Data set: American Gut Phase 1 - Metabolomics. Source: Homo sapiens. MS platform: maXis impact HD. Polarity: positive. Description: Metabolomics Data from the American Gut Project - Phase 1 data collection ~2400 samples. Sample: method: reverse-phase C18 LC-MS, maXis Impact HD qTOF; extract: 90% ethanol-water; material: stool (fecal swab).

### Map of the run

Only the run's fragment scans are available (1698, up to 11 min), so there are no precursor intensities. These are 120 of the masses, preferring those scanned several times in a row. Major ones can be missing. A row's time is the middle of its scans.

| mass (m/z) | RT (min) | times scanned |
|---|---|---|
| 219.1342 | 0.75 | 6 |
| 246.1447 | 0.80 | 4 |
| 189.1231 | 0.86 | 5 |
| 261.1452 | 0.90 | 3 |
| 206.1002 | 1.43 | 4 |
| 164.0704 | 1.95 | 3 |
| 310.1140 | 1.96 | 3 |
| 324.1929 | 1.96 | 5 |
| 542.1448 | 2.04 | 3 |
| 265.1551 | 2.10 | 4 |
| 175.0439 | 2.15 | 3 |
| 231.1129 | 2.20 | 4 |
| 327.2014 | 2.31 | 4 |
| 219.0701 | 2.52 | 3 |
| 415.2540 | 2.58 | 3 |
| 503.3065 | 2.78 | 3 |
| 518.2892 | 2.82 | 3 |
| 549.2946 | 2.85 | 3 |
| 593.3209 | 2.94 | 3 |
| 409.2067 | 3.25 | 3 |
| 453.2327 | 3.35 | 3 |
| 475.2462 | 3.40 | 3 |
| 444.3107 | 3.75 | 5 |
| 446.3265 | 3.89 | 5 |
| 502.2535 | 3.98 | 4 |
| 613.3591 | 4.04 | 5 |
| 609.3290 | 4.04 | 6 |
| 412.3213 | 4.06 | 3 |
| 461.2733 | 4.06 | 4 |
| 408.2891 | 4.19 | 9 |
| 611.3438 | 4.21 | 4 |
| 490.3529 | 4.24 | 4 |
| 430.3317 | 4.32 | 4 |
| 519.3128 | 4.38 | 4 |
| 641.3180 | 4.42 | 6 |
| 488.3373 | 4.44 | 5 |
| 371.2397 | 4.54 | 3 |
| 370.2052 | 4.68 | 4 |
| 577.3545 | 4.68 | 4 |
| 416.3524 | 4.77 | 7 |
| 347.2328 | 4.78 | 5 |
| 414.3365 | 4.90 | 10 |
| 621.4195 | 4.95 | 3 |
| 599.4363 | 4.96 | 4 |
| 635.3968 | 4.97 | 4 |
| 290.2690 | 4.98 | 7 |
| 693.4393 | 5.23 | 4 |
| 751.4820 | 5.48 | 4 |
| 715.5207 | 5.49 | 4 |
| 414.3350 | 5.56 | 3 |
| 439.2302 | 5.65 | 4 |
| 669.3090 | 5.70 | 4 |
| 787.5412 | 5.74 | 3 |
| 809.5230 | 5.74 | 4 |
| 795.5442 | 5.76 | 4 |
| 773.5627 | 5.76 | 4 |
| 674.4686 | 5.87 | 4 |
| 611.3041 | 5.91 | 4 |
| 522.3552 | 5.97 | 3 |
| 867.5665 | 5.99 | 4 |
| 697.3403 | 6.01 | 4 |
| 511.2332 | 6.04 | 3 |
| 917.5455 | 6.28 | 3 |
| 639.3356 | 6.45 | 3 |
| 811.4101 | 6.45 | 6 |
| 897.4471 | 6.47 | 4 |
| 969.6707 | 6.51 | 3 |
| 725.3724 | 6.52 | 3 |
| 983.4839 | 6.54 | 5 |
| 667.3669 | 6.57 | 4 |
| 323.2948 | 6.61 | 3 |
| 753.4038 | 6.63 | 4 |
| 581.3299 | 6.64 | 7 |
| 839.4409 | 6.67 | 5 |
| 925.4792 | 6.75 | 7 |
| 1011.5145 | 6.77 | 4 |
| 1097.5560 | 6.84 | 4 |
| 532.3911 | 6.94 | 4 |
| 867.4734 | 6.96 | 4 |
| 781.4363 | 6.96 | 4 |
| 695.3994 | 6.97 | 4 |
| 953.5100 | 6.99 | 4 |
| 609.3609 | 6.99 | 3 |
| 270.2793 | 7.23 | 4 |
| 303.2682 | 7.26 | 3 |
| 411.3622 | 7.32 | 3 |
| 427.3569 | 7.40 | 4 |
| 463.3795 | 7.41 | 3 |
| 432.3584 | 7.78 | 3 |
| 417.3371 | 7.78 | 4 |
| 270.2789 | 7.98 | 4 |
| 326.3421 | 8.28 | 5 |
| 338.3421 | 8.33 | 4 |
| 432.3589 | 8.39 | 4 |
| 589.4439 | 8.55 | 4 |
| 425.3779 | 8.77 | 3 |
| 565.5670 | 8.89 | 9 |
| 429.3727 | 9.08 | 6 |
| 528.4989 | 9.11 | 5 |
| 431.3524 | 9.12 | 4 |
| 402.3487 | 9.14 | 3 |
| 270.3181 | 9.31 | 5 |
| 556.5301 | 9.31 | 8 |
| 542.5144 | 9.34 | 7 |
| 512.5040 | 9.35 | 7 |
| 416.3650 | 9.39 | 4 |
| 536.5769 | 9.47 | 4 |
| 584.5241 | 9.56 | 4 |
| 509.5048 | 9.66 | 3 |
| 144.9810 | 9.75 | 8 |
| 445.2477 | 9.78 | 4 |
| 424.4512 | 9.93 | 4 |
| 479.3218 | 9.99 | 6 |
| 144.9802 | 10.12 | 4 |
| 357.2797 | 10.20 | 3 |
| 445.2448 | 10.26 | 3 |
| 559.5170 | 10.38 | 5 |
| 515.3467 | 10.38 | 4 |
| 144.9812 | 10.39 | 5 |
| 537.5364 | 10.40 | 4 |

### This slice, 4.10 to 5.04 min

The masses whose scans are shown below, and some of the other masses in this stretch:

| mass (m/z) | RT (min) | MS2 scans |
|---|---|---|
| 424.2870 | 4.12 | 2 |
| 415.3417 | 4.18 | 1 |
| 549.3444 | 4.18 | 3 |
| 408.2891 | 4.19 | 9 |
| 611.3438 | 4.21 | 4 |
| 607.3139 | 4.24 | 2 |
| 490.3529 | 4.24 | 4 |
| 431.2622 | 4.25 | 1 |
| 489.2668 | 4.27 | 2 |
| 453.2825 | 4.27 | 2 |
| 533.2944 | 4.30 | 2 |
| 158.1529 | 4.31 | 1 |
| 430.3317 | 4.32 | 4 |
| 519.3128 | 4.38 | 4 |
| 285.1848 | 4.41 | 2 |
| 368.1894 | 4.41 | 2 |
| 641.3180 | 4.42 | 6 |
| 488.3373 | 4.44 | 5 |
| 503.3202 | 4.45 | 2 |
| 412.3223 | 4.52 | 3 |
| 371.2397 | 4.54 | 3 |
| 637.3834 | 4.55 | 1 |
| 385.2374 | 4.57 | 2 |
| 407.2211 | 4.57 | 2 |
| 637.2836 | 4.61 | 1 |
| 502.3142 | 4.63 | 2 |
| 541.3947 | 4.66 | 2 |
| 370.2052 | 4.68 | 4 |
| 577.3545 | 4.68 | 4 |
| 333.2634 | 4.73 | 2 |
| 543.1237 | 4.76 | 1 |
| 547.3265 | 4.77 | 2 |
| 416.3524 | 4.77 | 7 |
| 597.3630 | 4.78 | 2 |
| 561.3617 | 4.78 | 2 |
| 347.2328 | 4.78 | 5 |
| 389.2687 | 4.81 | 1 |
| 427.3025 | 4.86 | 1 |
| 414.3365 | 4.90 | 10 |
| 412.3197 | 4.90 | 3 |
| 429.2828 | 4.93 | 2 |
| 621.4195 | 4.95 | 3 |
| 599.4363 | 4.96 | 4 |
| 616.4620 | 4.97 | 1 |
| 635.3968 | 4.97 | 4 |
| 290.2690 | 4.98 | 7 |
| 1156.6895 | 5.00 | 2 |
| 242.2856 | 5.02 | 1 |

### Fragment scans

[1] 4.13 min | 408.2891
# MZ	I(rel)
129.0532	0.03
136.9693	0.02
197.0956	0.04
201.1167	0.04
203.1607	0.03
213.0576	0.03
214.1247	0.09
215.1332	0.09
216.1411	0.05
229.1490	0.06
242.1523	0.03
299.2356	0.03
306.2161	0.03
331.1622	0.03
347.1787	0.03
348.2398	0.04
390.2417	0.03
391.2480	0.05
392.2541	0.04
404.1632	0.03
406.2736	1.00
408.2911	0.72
Best ion formula, uncertain: C27H38NO2+.

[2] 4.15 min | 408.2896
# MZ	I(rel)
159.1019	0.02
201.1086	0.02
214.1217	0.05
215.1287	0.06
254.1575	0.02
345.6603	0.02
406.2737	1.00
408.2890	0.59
Tentative formulas, best first: C27H38NO2+, score 0.69. The first would be C27H37NO2 as [M+H]+. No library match.

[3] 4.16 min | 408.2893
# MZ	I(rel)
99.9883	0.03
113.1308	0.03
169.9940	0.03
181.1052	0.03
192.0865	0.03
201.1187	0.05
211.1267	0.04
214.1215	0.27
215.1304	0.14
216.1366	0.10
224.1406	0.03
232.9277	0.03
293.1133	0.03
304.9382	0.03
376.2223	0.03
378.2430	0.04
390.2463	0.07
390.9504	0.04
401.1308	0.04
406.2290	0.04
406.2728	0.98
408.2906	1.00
Best ion formula, uncertain: C27H38NO2+.

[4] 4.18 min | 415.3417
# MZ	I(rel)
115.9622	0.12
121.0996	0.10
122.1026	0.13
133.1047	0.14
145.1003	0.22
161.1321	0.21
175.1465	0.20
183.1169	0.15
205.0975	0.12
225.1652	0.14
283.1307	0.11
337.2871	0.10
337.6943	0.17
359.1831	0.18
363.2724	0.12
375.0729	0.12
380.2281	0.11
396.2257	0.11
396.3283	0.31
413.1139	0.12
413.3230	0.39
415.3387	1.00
Low-mass fragments fit 161.1321 C12H17+, 145.1003 C11H13+. No confident formula. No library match.

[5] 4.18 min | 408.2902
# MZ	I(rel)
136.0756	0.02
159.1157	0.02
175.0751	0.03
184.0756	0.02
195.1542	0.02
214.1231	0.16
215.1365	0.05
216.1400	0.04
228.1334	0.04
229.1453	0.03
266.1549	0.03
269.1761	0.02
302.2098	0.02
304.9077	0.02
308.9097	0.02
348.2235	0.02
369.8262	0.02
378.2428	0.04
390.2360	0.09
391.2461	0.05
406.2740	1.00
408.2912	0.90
Tentative formulas, best first: C27H38NO2+, score 0.74. The first would be C27H37NO2 as [M+H]+. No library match.

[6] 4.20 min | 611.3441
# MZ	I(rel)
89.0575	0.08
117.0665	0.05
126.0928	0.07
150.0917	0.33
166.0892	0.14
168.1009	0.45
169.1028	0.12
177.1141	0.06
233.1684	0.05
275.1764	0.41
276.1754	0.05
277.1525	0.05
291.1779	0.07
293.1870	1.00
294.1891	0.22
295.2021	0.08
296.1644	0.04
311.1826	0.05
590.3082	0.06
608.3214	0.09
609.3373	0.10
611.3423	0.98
C33H47N4O7+; most likely C33H46N4O7 as [M+H]+. No structure assigned. A better scan would help confirm this.
Peak formulas, by exact mass: m/z 117.0665 C4H9N2O2+; m/z 150.0917 C9H12NO+; m/z 168.1009 C9H14NO2+; m/z 275.1764 C16H23N2O2+; m/z 276.1754 C20H22N+; m/z 277.1525 C15H21N2O3+; m/z 293.1870 C16H25N2O3+; m/z 295.2021 C16H27N2O3+; m/z 296.1644 C19H22NO2+

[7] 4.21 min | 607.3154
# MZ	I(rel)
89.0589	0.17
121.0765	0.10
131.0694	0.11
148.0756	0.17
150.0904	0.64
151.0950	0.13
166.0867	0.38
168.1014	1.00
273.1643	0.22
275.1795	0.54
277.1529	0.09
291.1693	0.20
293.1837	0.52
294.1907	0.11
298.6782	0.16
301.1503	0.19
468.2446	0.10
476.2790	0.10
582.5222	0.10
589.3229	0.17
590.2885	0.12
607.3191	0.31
C33H43N4O7+; most likely C33H42N4O7 as [M+H]+. No structure assigned. A better scan would help confirm this.
Peak formulas, by exact mass: m/z 121.0765 C7H9N2+; m/z 131.0694 C6H11O3+; m/z 148.0756 C9H10NO+; m/z 150.0904 C9H12NO+; m/z 166.0867 C9H12NO2+; m/z 168.1014 C9H14NO2+; m/z 273.1643 C21H21+; m/z 275.1795 C21H23+; m/z 277.1529 C15H21N2O3+; m/z 291.1693 C16H23N2O3+; m/z 293.1837 C16H25N2O3+; m/z 294.1907 C13H28NO6+; m/z 301.1503 C12H21N4O5+; m/z 476.2790 C30H38NO4+; m/z 590.2885 C33H40N3O7+ (loss of NH3)

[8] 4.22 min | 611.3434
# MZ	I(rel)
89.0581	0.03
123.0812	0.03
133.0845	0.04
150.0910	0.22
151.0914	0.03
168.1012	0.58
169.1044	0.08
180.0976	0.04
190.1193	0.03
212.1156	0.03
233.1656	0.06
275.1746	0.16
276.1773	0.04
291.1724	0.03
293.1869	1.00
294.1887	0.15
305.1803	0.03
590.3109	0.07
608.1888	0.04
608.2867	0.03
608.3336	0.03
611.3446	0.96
C33H47N4O7+; most likely C33H46N4O7 as [M+H]+. No structure assigned. A better scan would help confirm this.
Peak formulas, by exact mass: m/z 150.0910 C9H12NO+; m/z 168.1012 C9H14NO2+; m/z 233.1656 C14H21N2O+; m/z 275.1746 C16H23N2O2+; m/z 293.1869 C16H25N2O3+; m/z 611.3446 precursor

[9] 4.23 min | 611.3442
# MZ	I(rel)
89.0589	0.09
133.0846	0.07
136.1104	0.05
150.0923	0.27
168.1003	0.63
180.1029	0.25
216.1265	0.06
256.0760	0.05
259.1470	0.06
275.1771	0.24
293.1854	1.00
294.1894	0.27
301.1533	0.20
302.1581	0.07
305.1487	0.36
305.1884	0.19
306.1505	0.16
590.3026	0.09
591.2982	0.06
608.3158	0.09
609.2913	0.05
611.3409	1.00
C33H47N4O7+; most likely C33H46N4O7 as [M+H]+. No structure assigned. A better scan would help confirm this.
Peak formulas, by exact mass: m/z 168.1003 C7H12N4O+•; m/z 256.0760 C18H10NO+; m/z 259.1470 C20H19+; m/z 293.1854 C16H25N2O3+; m/z 301.1533 C17H21N2O3+; m/z 305.1487 C16H21N2O4+; m/z 305.1884 C22H25O+; m/z 611.3409 precursor

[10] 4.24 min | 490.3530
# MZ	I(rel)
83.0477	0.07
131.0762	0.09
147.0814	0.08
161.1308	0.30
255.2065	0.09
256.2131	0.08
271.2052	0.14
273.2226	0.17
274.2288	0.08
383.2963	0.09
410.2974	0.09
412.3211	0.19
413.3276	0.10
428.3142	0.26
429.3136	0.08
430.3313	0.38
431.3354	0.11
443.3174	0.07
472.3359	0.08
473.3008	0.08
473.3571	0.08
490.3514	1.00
The ion is C29H48NO5+.

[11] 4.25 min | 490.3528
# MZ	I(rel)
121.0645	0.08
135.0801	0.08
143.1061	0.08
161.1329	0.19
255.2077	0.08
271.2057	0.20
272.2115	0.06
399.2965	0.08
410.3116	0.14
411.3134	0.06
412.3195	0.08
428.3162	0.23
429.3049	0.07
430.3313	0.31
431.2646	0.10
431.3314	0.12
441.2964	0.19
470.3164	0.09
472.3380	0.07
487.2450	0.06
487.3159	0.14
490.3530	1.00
Best ion formula, uncertain: C29H48NO5+. Likely class: Steroids and steroid derivatives.
Peak formulas, by exact mass: m/z 121.0645 C8H9O+; m/z 135.0801 C9H11O+; m/z 143.1061 C8H15O2+; m/z 161.1329 C12H17+; m/z 271.2057 C19H27O+; m/z 412.3195 C27H42NO2+ (loss of C2H6O3); m/z 428.3162 C27H42NO3+ (loss of C2H6O2); m/z 430.3313 C27H44NO3+ (loss of C2H4O2); m/z 441.2964 C28H41O4+; m/z 490.3530 precursor

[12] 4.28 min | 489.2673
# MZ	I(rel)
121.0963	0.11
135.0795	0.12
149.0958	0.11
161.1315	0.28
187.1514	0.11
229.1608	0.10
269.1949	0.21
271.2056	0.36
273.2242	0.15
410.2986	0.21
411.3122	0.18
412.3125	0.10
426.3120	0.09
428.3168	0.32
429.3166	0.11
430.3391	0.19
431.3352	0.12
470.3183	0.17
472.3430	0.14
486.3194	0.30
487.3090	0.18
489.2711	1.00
Low-mass fragments fit 161.1315 C12H17+, 121.0963 C4H13N2O2+. No confident formula. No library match.

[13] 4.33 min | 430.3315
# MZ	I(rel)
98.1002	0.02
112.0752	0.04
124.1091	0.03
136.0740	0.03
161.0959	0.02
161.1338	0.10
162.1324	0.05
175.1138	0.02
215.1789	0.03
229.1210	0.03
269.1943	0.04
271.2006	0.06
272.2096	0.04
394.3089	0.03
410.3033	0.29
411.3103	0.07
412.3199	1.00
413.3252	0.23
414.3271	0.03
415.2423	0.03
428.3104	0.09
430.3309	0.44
The ion is C27H44NO3+. A better scan would help confirm this.
Peak formulas, by exact mass: m/z 412.3199 C27H42NO2+ (loss of H2O); m/z 430.3309 precursor

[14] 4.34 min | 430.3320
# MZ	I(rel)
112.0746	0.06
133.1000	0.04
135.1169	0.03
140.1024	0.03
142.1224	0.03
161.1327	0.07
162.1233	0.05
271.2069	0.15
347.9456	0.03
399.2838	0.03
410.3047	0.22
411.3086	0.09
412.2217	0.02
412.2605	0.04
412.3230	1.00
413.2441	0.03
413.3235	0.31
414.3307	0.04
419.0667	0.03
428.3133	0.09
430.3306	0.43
The ion is C27H44NO3+. A better scan would help confirm this.

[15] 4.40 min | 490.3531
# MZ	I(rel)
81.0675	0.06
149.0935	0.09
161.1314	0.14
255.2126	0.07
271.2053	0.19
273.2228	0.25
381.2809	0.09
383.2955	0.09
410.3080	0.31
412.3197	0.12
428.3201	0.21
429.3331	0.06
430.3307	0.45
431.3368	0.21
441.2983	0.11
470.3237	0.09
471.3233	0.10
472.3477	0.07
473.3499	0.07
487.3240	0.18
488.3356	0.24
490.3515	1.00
C29H48NO5+; most likely C29H47NO5 as [M+H]+. No structure assigned.

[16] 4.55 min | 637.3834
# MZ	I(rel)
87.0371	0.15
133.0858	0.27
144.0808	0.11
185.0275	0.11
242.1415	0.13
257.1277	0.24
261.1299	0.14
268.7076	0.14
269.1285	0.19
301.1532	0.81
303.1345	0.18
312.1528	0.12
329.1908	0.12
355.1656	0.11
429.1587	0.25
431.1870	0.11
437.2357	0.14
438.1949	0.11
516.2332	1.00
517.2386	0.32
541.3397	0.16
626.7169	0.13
Low-mass fragments fit 144.0808 C10H10N+, 133.0858 C6H13O3+. No confident formula. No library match.

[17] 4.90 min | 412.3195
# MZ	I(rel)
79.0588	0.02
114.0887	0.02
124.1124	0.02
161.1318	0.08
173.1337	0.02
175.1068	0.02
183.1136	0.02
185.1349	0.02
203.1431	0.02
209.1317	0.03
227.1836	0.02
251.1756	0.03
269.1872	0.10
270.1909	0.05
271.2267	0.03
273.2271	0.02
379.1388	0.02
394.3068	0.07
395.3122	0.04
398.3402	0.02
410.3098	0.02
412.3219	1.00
The ion is C27H42NO2+. A better scan would help confirm this.

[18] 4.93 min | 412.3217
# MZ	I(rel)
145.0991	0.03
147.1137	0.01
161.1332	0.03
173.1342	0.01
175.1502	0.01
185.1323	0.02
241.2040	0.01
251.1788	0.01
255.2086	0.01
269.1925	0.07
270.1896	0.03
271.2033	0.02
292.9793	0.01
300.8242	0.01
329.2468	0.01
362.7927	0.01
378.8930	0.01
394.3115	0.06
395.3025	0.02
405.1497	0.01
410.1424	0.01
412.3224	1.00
The ion is C27H42NO2+.

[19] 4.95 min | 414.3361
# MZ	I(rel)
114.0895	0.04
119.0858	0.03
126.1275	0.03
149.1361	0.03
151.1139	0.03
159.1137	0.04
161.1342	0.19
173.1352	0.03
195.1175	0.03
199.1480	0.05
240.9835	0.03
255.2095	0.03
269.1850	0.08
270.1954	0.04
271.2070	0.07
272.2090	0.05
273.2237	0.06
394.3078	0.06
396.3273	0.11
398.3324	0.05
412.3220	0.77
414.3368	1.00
The ion is C27H44NO2+.

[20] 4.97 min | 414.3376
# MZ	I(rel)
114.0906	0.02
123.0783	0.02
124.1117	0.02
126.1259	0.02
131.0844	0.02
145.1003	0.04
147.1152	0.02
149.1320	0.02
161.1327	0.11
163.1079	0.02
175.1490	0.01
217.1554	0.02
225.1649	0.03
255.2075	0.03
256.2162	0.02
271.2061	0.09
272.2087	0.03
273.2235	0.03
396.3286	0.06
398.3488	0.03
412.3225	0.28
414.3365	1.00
Best ion formula, uncertain: C27H44NO2+.

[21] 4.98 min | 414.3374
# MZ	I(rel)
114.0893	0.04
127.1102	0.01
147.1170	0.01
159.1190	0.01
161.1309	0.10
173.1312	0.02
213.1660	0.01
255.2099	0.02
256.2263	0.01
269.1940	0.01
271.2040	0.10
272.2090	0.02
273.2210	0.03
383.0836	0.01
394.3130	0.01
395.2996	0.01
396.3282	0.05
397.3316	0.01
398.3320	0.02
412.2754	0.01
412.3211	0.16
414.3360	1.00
The ion is C27H44NO2+.

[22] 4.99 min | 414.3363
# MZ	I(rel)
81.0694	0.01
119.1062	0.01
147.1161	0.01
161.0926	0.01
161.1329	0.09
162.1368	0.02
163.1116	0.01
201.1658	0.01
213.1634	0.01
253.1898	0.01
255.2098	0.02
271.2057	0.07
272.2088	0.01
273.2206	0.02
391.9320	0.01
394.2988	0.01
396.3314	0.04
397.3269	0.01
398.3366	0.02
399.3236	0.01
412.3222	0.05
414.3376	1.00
The ion is C27H44NO2+.

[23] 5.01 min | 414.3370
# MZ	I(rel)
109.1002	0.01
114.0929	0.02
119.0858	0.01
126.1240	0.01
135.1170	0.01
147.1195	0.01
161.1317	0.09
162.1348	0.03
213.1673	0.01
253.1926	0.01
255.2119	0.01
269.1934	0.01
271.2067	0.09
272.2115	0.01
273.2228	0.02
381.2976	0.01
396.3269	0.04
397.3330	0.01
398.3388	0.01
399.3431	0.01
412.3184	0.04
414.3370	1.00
Tentatively Solasodine, CC1CCC2(NC1)OC1CC3C4CC=C5CC(O)CCC5(C)C4CCC3(C)C1C2C or a related isomer (C27H43NO2, [M+H]+). Likely class: Steroids and steroid derivatives.
Chance of each structure for C27H43NO2 [M+H]+: Solasodine, CC1CCC2(NC1)OC1CC3C4CC=C5CC(O)CCC5(C)C4CCC3(C)C1C2C (0.28); CC1CCC2(NC1)OC1CC3C4CCC5CCC=C(O)C5(C)C4CCC3(C)C1C2C (0.06); other (0.66)
Peak formulas, by exact mass: m/z 109.1002 C8H13+; m/z 119.0858 C9H11+; m/z 135.1170 C10H15+; m/z 161.1317 C12H17+; m/z 271.2067 C19H27O+; m/z 396.3269 C27H42NO+ (loss of H2O); m/z 414.3370 precursor

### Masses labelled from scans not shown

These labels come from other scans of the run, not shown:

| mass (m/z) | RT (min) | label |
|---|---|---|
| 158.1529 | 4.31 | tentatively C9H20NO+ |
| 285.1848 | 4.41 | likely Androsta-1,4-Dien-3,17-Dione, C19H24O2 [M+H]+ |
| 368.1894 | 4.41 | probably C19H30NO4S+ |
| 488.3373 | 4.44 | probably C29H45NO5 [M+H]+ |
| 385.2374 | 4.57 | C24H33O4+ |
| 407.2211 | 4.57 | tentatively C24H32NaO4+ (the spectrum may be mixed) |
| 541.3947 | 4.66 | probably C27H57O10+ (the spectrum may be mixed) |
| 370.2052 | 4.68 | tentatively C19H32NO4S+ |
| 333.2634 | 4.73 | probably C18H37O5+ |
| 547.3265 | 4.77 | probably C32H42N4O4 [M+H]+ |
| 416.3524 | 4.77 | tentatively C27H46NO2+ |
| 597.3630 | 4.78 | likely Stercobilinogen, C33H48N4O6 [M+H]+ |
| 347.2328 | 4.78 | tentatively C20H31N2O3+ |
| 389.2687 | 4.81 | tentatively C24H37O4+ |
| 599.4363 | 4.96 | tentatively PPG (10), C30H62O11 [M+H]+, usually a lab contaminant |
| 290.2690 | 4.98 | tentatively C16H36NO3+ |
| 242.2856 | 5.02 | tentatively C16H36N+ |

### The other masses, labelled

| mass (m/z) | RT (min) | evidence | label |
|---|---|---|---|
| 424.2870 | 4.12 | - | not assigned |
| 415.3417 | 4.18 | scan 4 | not assigned |
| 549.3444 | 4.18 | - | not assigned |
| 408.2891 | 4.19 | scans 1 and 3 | tentatively C27H38NO2+ |
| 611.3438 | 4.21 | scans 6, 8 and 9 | probably C33H46N4O7 [M+H]+ |
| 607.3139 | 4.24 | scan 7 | probably C33H42N4O7 [M+H]+ |
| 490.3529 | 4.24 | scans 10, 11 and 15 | probably C29H47NO5 [M+H]+ |
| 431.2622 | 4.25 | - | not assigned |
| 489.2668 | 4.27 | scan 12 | not assigned |
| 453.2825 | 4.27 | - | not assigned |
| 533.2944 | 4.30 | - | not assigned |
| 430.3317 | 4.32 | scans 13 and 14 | probably C27H44NO3+ |
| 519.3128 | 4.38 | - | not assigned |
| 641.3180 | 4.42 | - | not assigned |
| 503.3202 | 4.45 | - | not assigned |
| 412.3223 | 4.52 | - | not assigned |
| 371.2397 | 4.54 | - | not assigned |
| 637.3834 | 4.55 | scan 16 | not assigned |
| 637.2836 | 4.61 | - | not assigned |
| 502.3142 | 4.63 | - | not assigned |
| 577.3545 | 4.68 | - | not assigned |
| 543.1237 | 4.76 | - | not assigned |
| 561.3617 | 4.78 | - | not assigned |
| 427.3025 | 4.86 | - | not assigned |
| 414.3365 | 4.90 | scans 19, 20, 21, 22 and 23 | tentatively Solasodine or an isomer, C27H43NO2 [M+H]+ |
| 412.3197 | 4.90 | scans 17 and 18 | probably C27H42NO2+ |
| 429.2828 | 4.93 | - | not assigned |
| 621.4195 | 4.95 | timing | probably [M+Na]+ of the molecule that gives 599.4363 (tentatively PPG (10)), usually a lab contaminant |
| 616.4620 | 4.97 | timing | probably [M+NH4]+ of the molecule that gives 599.4363 (tentatively PPG (10)), usually a lab contaminant |
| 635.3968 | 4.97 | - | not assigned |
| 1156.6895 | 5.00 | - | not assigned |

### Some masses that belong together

- At 4.96 min, 3 masses probably come from one molecule, tentatively PPG (10) (C30H62O11), usually a lab contaminant: 599.4363 [M+H]+, 621.4195 [M+Na]+ and 616.4620 [M+NH4]+.